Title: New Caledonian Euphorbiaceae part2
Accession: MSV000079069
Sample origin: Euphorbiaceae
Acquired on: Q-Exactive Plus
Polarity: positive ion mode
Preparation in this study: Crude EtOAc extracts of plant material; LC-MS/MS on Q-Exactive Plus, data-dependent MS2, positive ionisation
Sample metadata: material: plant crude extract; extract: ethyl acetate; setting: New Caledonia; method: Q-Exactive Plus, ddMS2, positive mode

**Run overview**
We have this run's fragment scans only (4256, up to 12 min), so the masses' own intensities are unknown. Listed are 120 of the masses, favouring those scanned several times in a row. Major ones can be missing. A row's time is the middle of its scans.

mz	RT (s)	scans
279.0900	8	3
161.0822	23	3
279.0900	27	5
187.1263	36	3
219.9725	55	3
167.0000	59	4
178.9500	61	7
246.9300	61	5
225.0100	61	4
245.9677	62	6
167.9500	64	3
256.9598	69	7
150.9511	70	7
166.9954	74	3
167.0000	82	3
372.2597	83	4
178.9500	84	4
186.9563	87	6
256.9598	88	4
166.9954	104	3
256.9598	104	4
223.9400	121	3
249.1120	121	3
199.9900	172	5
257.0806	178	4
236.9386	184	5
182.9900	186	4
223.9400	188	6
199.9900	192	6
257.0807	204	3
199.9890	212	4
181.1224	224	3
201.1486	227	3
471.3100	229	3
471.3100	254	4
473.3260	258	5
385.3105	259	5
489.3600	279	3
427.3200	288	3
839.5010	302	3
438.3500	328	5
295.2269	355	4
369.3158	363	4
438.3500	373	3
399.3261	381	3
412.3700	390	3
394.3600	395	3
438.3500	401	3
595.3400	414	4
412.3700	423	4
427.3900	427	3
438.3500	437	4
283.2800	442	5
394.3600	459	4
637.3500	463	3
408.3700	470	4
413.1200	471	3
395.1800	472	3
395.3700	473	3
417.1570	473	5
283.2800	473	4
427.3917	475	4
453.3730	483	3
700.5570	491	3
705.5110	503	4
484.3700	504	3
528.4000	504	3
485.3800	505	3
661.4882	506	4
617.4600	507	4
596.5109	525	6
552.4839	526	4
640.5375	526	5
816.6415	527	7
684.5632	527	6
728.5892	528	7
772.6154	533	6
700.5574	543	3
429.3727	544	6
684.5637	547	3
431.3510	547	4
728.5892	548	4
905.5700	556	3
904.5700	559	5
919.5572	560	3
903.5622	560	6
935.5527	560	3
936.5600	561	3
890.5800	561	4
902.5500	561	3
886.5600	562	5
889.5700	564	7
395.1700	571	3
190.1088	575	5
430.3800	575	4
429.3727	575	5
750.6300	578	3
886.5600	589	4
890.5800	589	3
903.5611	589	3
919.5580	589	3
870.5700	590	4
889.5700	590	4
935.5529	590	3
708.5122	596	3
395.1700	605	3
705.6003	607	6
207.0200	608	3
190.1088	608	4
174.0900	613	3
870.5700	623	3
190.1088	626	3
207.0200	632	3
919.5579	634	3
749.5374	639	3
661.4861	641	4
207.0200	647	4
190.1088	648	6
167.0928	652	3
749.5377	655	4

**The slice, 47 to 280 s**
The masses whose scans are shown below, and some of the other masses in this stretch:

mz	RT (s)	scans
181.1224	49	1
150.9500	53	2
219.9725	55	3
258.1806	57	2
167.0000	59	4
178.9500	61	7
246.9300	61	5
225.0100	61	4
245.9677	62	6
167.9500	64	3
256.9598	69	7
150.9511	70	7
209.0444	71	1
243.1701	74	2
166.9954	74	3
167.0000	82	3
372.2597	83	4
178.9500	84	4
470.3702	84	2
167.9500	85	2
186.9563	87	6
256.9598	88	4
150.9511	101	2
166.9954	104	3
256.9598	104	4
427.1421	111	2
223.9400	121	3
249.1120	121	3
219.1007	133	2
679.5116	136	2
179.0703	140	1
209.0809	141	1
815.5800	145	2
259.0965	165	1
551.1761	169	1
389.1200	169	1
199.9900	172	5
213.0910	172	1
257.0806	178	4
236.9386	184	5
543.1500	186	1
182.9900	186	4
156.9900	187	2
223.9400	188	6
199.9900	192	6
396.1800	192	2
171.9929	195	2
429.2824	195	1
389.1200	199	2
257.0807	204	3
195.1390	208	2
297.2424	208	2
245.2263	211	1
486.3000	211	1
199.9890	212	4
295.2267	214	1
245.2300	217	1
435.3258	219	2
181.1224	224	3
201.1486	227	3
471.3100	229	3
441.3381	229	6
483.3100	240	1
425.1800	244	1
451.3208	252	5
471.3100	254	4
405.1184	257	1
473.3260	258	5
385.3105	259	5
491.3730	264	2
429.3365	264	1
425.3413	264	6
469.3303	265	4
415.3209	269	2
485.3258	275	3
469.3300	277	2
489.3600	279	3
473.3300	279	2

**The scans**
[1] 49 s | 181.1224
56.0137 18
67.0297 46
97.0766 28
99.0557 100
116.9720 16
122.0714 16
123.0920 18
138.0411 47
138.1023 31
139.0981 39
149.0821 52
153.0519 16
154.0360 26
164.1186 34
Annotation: Small ions: 164.1186 C9H14N3+, 138.1023 C7H12N3+, 123.0920 C7H11N2+, 122.0714 C6H8N3+. No confident formula. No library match.

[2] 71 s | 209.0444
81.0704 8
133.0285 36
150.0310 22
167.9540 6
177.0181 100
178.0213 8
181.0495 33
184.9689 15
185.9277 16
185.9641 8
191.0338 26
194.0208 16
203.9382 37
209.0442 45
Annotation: Small ions: 81.0704 C6H9+. No confident formula. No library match.

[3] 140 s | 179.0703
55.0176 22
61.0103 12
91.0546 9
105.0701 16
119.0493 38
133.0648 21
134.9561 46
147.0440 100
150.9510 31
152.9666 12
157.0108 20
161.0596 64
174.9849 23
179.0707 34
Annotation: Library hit: Coniferyl aldehyde; C10H10O3; [M+H]+; COc1cc(C=CC=O)ccc1O. Compound class: Phenols.
Peak formulas, by exact mass: 55.0176 C3H3O+ loss of C7H8O2; 91.0546 C7H7+ benzyl/tropylium; 105.0701 C8H9+ loss of C2H2O3; 119.0493 C8H7O+ loss of C2H4O2; 133.0648 C9H9O+ loss of CH2O2; 147.0440 C9H7O2+ coumaroyl acylium; 161.0596 C10H9O2+ loss of H2O; 179.0707 C10H11O3+ (precursor)

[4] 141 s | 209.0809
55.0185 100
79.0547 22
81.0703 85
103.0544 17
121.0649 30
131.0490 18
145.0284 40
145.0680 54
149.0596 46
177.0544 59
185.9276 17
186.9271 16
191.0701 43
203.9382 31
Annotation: Level 3: C11H12O4 | [M+H]+ | Sinapaldehyde or isomer | COc1cc(C=CC=O)cc(OC)c1O. Belongs to Benzenoids > Phenols.
Peak formulas, by exact mass: 55.0185 C3H3O+ loss of C8H10O3; 103.0544 C8H7+ loss of C3H6O4; 121.0649 C8H9O+ loss of C3H4O3; 131.0490 C9H7O+ loss of C2H6O3; 145.0284 C9H5O2+; 149.0596 C9H9O2+ loss of C2H4O2; 177.0544 C10H9O3+ loss of CH4O; 191.0701 C11H11O3+ loss of H2O

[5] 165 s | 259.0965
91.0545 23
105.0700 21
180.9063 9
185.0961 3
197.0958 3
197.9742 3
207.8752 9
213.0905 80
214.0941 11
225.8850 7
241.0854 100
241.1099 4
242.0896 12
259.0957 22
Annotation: Small ions: 105.0700 C8H9+, 91.0545 C7H7+. No confident formula. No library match.

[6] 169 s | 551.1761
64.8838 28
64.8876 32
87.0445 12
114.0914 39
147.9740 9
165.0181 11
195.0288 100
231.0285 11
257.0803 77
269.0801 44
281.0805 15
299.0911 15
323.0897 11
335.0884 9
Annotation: Small ions: 114.0914 C6H12NO+, 87.0445 C4H7O2+. No confident formula. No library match.

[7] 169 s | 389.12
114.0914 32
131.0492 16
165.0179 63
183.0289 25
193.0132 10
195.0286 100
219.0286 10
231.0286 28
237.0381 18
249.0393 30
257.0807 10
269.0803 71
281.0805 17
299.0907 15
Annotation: Small ions: 114.0914 C6H12NO+. No confident formula. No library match.

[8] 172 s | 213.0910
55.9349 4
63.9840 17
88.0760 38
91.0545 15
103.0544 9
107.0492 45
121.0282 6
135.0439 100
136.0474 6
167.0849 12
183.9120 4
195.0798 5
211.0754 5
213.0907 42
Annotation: Small ions: 107.0492 C7H7O+, 103.0544 C8H7+, 91.0545 C7H7+, 88.0760 C4H10NO+. No confident formula. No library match.

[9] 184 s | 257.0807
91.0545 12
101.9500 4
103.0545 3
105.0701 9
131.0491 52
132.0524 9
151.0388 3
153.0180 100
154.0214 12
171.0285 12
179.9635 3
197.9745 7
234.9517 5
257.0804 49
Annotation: Pinocembrin, C15H12O4, [M+H]+, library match (level 2). SMILES O=C1CC(c2ccccc2)Oc2cc(O)cc(O)c21 Regioisomers cannot be ruled out by MS2. Class: Phenylpropanoids and polyketides / Flavonoids.
Peak formulas, by exact mass: 103.0545 C8H7+ loss of C7H6O4; 131.0491 C9H7O+ loss of C6H6O3; 151.0388 C8H7O3+ loss of C7H6O; 153.0180 C7H5O4+ loss of C8H8; 257.0804 C15H13O4+ (precursor)

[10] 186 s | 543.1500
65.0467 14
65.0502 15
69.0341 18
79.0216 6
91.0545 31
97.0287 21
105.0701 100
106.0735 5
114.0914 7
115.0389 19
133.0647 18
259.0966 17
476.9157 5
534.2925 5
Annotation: Small ions: 115.0389 C5H7O3+, 114.0914 C6H12NO+, 105.0701 C8H9+, 97.0287 C5H5O2+, 91.0545 C7H7+, 69.0341 C4H5O+. No confident formula. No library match.

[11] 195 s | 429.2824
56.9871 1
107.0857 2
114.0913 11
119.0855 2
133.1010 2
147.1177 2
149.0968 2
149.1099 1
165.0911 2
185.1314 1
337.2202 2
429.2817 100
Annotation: Small ions: 149.0968 C10H13O+, 119.0855 C9H11+, 114.0913 C6H12NO+, 107.0857 C8H11+. No confident formula. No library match.

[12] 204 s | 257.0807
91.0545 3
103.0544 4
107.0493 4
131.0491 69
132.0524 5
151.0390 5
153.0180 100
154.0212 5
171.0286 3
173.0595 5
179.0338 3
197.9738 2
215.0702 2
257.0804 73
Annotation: Pinocembrin, C15H12O4, [M+H]+, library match (level 2). SMILES O=C1CC(c2ccccc2)Oc2cc(O)cc(O)c21. Class: Phenylpropanoids and polyketides > Flavonoids.
Peak formulas, by exact mass: 103.0544 C8H7+ loss of C7H6O4; 107.0493 C7H7O+ loss of C8H6O3; 131.0491 C9H7O+ loss of C6H6O3; 151.0390 C8H7O3+ loss of C7H6O; 153.0180 C7H5O4+ loss of C8H8; 173.0595 C11H9O2+ loss of C4H4O2; 179.0338 C9H7O4+ (*C1CC(=O)c2c(O)cc(O)cc2O1); 215.0702 C13H11O3+ loss of C2H2O; 257.0804 C15H13O4+ (precursor)

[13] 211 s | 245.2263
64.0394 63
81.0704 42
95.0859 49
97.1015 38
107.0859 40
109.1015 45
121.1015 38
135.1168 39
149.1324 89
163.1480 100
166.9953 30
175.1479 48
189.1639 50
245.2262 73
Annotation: Small ions: 163.1480 C12H19+, 109.1015 C8H13+, 107.0859 C8H11+, 97.1015 C7H13+, 95.0859 C7H11+, 81.0704 C6H9+. No confident formula. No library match.

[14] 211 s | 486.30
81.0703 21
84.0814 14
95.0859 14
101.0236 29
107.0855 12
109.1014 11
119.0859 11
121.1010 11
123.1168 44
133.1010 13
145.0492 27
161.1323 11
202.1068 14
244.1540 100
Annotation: Small ions: 119.0859 C9H11+, 109.1014 C8H13+, 107.0855 C8H11+, 101.0236 C4H5O3+, 95.0859 C7H11+, 84.0814 C5H10N+, 81.0703 C6H9+. No confident formula. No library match.

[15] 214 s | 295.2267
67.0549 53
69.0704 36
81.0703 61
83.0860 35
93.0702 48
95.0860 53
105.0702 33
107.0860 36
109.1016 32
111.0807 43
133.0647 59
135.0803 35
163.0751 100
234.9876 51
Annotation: C18H31O3+ fits the precursor's mass; [M+H]+ of C18H30O3. Structure not assigned.
Peak formulas, by exact mass: 67.0549 C5H7+; 69.0704 C5H9+; 81.0703 C6H9+; 83.0860 C6H11+; 93.0702 C7H9+; 95.0860 C7H11+; 105.0702 C8H9+ loss of C10H22O3; 107.0860 C8H11+ loss of C10H20O3; 109.1016 C8H13+ loss of C10H18O3; 111.0807 C7H11O+ loss of C11H20O2; 133.0647 C9H9O+; 135.0803 C9H11O+ loss of C9H20O2

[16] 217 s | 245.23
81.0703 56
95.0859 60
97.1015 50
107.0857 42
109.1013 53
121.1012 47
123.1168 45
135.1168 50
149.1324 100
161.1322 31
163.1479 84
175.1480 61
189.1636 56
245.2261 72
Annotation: No confident formula. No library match.

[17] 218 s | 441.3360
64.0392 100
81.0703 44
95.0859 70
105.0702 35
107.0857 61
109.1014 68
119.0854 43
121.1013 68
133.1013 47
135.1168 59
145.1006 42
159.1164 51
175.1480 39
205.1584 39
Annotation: Small ions: 119.0854 C9H11+, 109.1014 C8H13+, 107.0857 C8H11+, 105.0702 C8H9+, 95.0859 C7H11+, 81.0703 C6H9+. No confident formula. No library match.

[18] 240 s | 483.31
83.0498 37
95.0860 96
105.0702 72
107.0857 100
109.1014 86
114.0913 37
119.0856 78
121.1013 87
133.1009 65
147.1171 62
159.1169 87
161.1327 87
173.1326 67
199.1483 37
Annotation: Small ions: 173.1326 C13H17+, 119.0856 C9H11+, 114.0913 C6H12NO+, 109.1014 C8H13+, 107.0857 C8H11+, 105.0702 C8H9+, 95.0860 C7H11+, 83.0498 C5H7O+. No confident formula. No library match.

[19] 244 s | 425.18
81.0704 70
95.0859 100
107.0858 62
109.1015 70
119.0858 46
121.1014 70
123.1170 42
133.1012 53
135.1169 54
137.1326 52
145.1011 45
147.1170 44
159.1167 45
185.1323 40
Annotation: Small ions: 137.1326 C10H17+, 119.0858 C9H11+, 109.1015 C8H13+, 107.0858 C8H11+, 95.0859 C7H11+, 81.0704 C6H9+. No confident formula. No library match.

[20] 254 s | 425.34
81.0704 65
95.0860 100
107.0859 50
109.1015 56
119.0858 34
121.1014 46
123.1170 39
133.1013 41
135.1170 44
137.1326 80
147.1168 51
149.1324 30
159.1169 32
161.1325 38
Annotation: Small ions: 137.1326 C10H17+, 119.0858 C9H11+, 109.1015 C8H13+, 107.0859 C8H11+, 95.0860 C7H11+, 81.0704 C6H9+. No confident formula. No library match.

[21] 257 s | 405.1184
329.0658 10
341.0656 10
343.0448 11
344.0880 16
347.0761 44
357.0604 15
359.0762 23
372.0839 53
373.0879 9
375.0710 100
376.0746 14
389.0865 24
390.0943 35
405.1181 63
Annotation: Level 2: 5,7-dihydroxy-3,6-dimethoxy-2-(3,4,5-trimethoxyphenyl)-4H-chromen-4-one | C20H20O9 | [M+H]+ | COc1cc(-c2oc3cc(O)c(OC)c(O)c3c(=O)c2OC)cc(OC)c1OC Stereochemistry is not determined. Class: Phenylpropanoids and polyketides / Flavonoids.
Peak formulas, by exact mass: 329.0658 C17H13O7+ loss of C3H8O2; 341.0656 C18H13O7+; 343.0448 C17H11O8+; 347.0761 C17H15O8+ loss of C3H6O; 357.0604 C18H13O8+; 359.0762 C18H15O8+ loss of C2H6O; 372.0839 C19H16O8+•; 375.0710 C18H15O9+ loss of C2H6; 389.0865 C19H17O9+ loss of CH4; 390.0943 C19H18O9+•; 405.1181 C20H21O9+ (precursor)

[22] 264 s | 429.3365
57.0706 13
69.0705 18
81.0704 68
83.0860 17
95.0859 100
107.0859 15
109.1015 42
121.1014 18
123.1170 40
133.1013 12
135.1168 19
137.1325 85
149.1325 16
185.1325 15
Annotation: [M+H]+ of C28H44O3. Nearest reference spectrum Ergosterol peroxide, C(=CC(C)C(C)C)C(C)C1CCC2C1(C)CCC1C23C=CC2(CC(O)CCC12C)OO3; the fit is partial, so an isomer is as likely. (Lipids and lipid-like molecules / Steroids and steroid derivatives).
Peak formulas, by exact mass: 57.0706 C4H9+; 69.0705 C5H9+; 81.0704 C6H9+; 83.0860 C6H11+; 95.0859 C7H11+; 107.0859 C8H11+; 109.1015 C8H13+; 137.1325 C10H17+

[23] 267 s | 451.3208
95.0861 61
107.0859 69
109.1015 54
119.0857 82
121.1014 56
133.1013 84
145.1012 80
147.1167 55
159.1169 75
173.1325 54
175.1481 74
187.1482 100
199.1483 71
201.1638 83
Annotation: Formula C30H42O3, ion [M+H]+. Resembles Dysolenticin B (CC(C)=CC1C=C(C2CCC3(C)C4=CCC5C(C)(C)C(=O)CCC5(C)C4CCC23C)C(=O)O1) but not peak for peak; possibly an isomer. Belongs to Prenol lipids.
Peak formulas, by exact mass: 107.0859 C8H11+; 119.0857 C9H11+; 173.1325 C13H17+; 175.1481 C13H19+; 187.1482 C14H19+; 199.1483 C15H19+; 201.1638 C15H21+

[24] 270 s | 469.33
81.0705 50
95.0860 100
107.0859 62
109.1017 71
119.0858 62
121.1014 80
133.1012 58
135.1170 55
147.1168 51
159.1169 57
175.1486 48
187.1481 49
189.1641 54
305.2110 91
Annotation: [M+H]+ of C30H44O4; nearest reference CC1(C(=O)O)CCC2(C)CCC3(C)C(=C2C1)CC(=O)C1C2(C)CCC(=O)C(C)(C)C2CCC13C, or a close isomer.
Peak formulas, by exact mass: 81.0705 C6H9+; 95.0860 C7H11+; 107.0859 C8H11+; 109.1017 C8H13+; 119.0858 C9H11+; 175.1486 C13H19+; 187.1481 C14H19+; 189.1641 C14H21+

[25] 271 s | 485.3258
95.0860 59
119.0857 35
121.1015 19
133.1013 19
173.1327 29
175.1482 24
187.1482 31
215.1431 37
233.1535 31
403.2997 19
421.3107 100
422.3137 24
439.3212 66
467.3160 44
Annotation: Level 3: C30H44O5 | [M+H]+ | C12(C)CCC3C(C)(C)C(=O)CCC3(C)C1CCC1C3C(C(=C)C)CCC3(C(=O)O)CCC12C(=O)O or isomer. Compound class: Lipids and lipid-like molecules > Prenol lipids.
Peak formulas, by exact mass: 95.0860 C7H11+; 119.0857 C9H11+; 173.1327 C13H17+; 175.1482 C13H19+; 187.1482 C14H19+; 421.3107 C29H41O2+ loss of CH2O2 + H2O; 439.3212 C29H43O3+ loss of CH2O2; 467.3160 C30H43O4+ loss of H2O

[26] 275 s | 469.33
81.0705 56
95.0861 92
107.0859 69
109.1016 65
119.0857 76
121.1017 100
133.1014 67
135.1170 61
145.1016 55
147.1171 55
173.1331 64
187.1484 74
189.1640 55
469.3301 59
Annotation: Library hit: C1(=O)CC2=C3CC(C)(C(=O)O)CCC3(C)CCC2(C)C2(C)CCC3C(C)(C)C(=O)CCC3(C)C12; C30H44O4; [M+H]+. Stereochemistry is not determined.
Peak formulas, by exact mass: 81.0705 C6H9+; 95.0861 C7H11+; 107.0859 C8H11+; 109.1016 C8H13+; 119.0857 C9H11+; 173.1331 C13H17+; 187.1484 C14H19+; 189.1640 C14H21+; 469.3301 C30H45O4+ (precursor)

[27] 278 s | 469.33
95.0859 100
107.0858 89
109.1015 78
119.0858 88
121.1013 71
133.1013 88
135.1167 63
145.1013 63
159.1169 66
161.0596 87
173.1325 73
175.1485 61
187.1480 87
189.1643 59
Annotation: [M+H]+ of C30H44O4; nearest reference CC1(C(=O)O)CCC2(C)CCC3(C)C(=C2C1)CC(=O)C1C2(C)CCC(=O)C(C)(C)C2CCC13C, or a close isomer.
Peak formulas, by exact mass: 95.0859 C7H11+; 107.0858 C8H11+; 109.1015 C8H13+; 119.0858 C9H11+; 173.1325 C13H17+; 175.1485 C13H19+; 187.1480 C14H19+; 189.1643 C14H21+

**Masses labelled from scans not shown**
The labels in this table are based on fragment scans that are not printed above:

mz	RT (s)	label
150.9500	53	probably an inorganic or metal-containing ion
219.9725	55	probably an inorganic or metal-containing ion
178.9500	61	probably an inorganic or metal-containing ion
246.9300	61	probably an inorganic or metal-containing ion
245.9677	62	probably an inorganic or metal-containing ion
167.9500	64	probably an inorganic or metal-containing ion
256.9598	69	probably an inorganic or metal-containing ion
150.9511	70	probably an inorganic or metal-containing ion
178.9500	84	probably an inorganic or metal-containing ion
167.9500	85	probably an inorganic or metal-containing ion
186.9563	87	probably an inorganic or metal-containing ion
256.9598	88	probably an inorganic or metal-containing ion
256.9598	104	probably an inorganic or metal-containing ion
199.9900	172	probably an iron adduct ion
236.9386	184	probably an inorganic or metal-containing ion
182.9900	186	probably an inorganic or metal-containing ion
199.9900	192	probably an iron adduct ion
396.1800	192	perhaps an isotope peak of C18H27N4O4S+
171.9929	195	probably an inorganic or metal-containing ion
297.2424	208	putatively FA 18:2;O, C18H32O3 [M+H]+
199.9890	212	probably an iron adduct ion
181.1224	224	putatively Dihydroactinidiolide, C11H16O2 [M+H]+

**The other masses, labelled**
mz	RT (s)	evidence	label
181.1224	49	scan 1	unknown
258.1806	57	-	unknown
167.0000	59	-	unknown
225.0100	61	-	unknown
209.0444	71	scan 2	unknown
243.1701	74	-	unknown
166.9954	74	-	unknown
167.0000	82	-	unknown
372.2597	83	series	likely an ethoxylated polymer, one of a series with steps of C2H4O
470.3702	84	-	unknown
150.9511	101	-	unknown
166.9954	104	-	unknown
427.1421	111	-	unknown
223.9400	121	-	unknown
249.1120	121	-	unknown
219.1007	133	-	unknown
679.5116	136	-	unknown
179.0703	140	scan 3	putatively Coniferyl aldehyde, C10H10O3 [M+H]+
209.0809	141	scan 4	tentatively Sinapaldehyde or an isomer, C11H12O4 [M+H]+
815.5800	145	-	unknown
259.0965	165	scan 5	unknown
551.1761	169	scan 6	unknown
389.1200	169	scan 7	unknown
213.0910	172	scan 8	unknown
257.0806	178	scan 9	putatively Pinocembrin, C15H12O4 [M+H]+
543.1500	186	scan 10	unknown
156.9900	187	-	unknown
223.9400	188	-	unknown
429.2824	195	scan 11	unknown
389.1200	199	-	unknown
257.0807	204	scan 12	putatively Pinocembrin, C15H12O4 [M+H]+
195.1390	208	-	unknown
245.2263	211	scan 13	unknown
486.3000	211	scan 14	unknown
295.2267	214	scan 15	probably C18H30O3 [M+H]+
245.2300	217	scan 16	unknown
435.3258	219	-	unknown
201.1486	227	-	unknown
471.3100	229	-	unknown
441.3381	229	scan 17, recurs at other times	unknown (perhaps background, or a peak's tail)
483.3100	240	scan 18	unknown
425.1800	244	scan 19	unknown
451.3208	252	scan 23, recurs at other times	tentatively Dysolenticin B or an isomer, C30H42O3 [M+H]+ (perhaps background, or a peak's tail)
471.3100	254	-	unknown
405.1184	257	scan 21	putatively 5,7-dihydroxy-3,6-dimethoxy-2-(3,4,5-trimethoxyphenyl)-4H-chromen-4-one, C20H20O9 [M+H]+
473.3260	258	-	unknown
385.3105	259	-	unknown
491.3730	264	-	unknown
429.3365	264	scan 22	tentatively Ergosterol peroxide or an isomer, C28H44O3 [M+H]+
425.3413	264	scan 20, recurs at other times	unknown (perhaps background, or a peak's tail)
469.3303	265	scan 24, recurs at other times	tentatively CC1(C(=O)O)CCC2(C)CCC3(C)C(=C2C1)CC(=O)C1C2(C)CCC(=O)C(C)(C)C2CCC13C or an isomer, C30H44O4 [M+H]+ (perhaps background, or a peak's tail)
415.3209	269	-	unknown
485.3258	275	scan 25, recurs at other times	tentatively C=C(C)C1CCC2(C(=O)O)CCC3(C(=O)O)C(CCC4C5(C)CCC(=O)C(C)(C)C5CCC43C)C12 or an isomer, C30H44O5 [M+H]+ (perhaps background, or a peak's tail)
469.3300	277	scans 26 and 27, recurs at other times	putatively CC1(C(=O)O)CCC2(C)CCC3(C)C(=C2C1)CC(=O)C1C2(C)CCC(=O)C(C)(C)C2CCC13C, C30H44O4 [M+H]+ (perhaps background, or a peak's tail)
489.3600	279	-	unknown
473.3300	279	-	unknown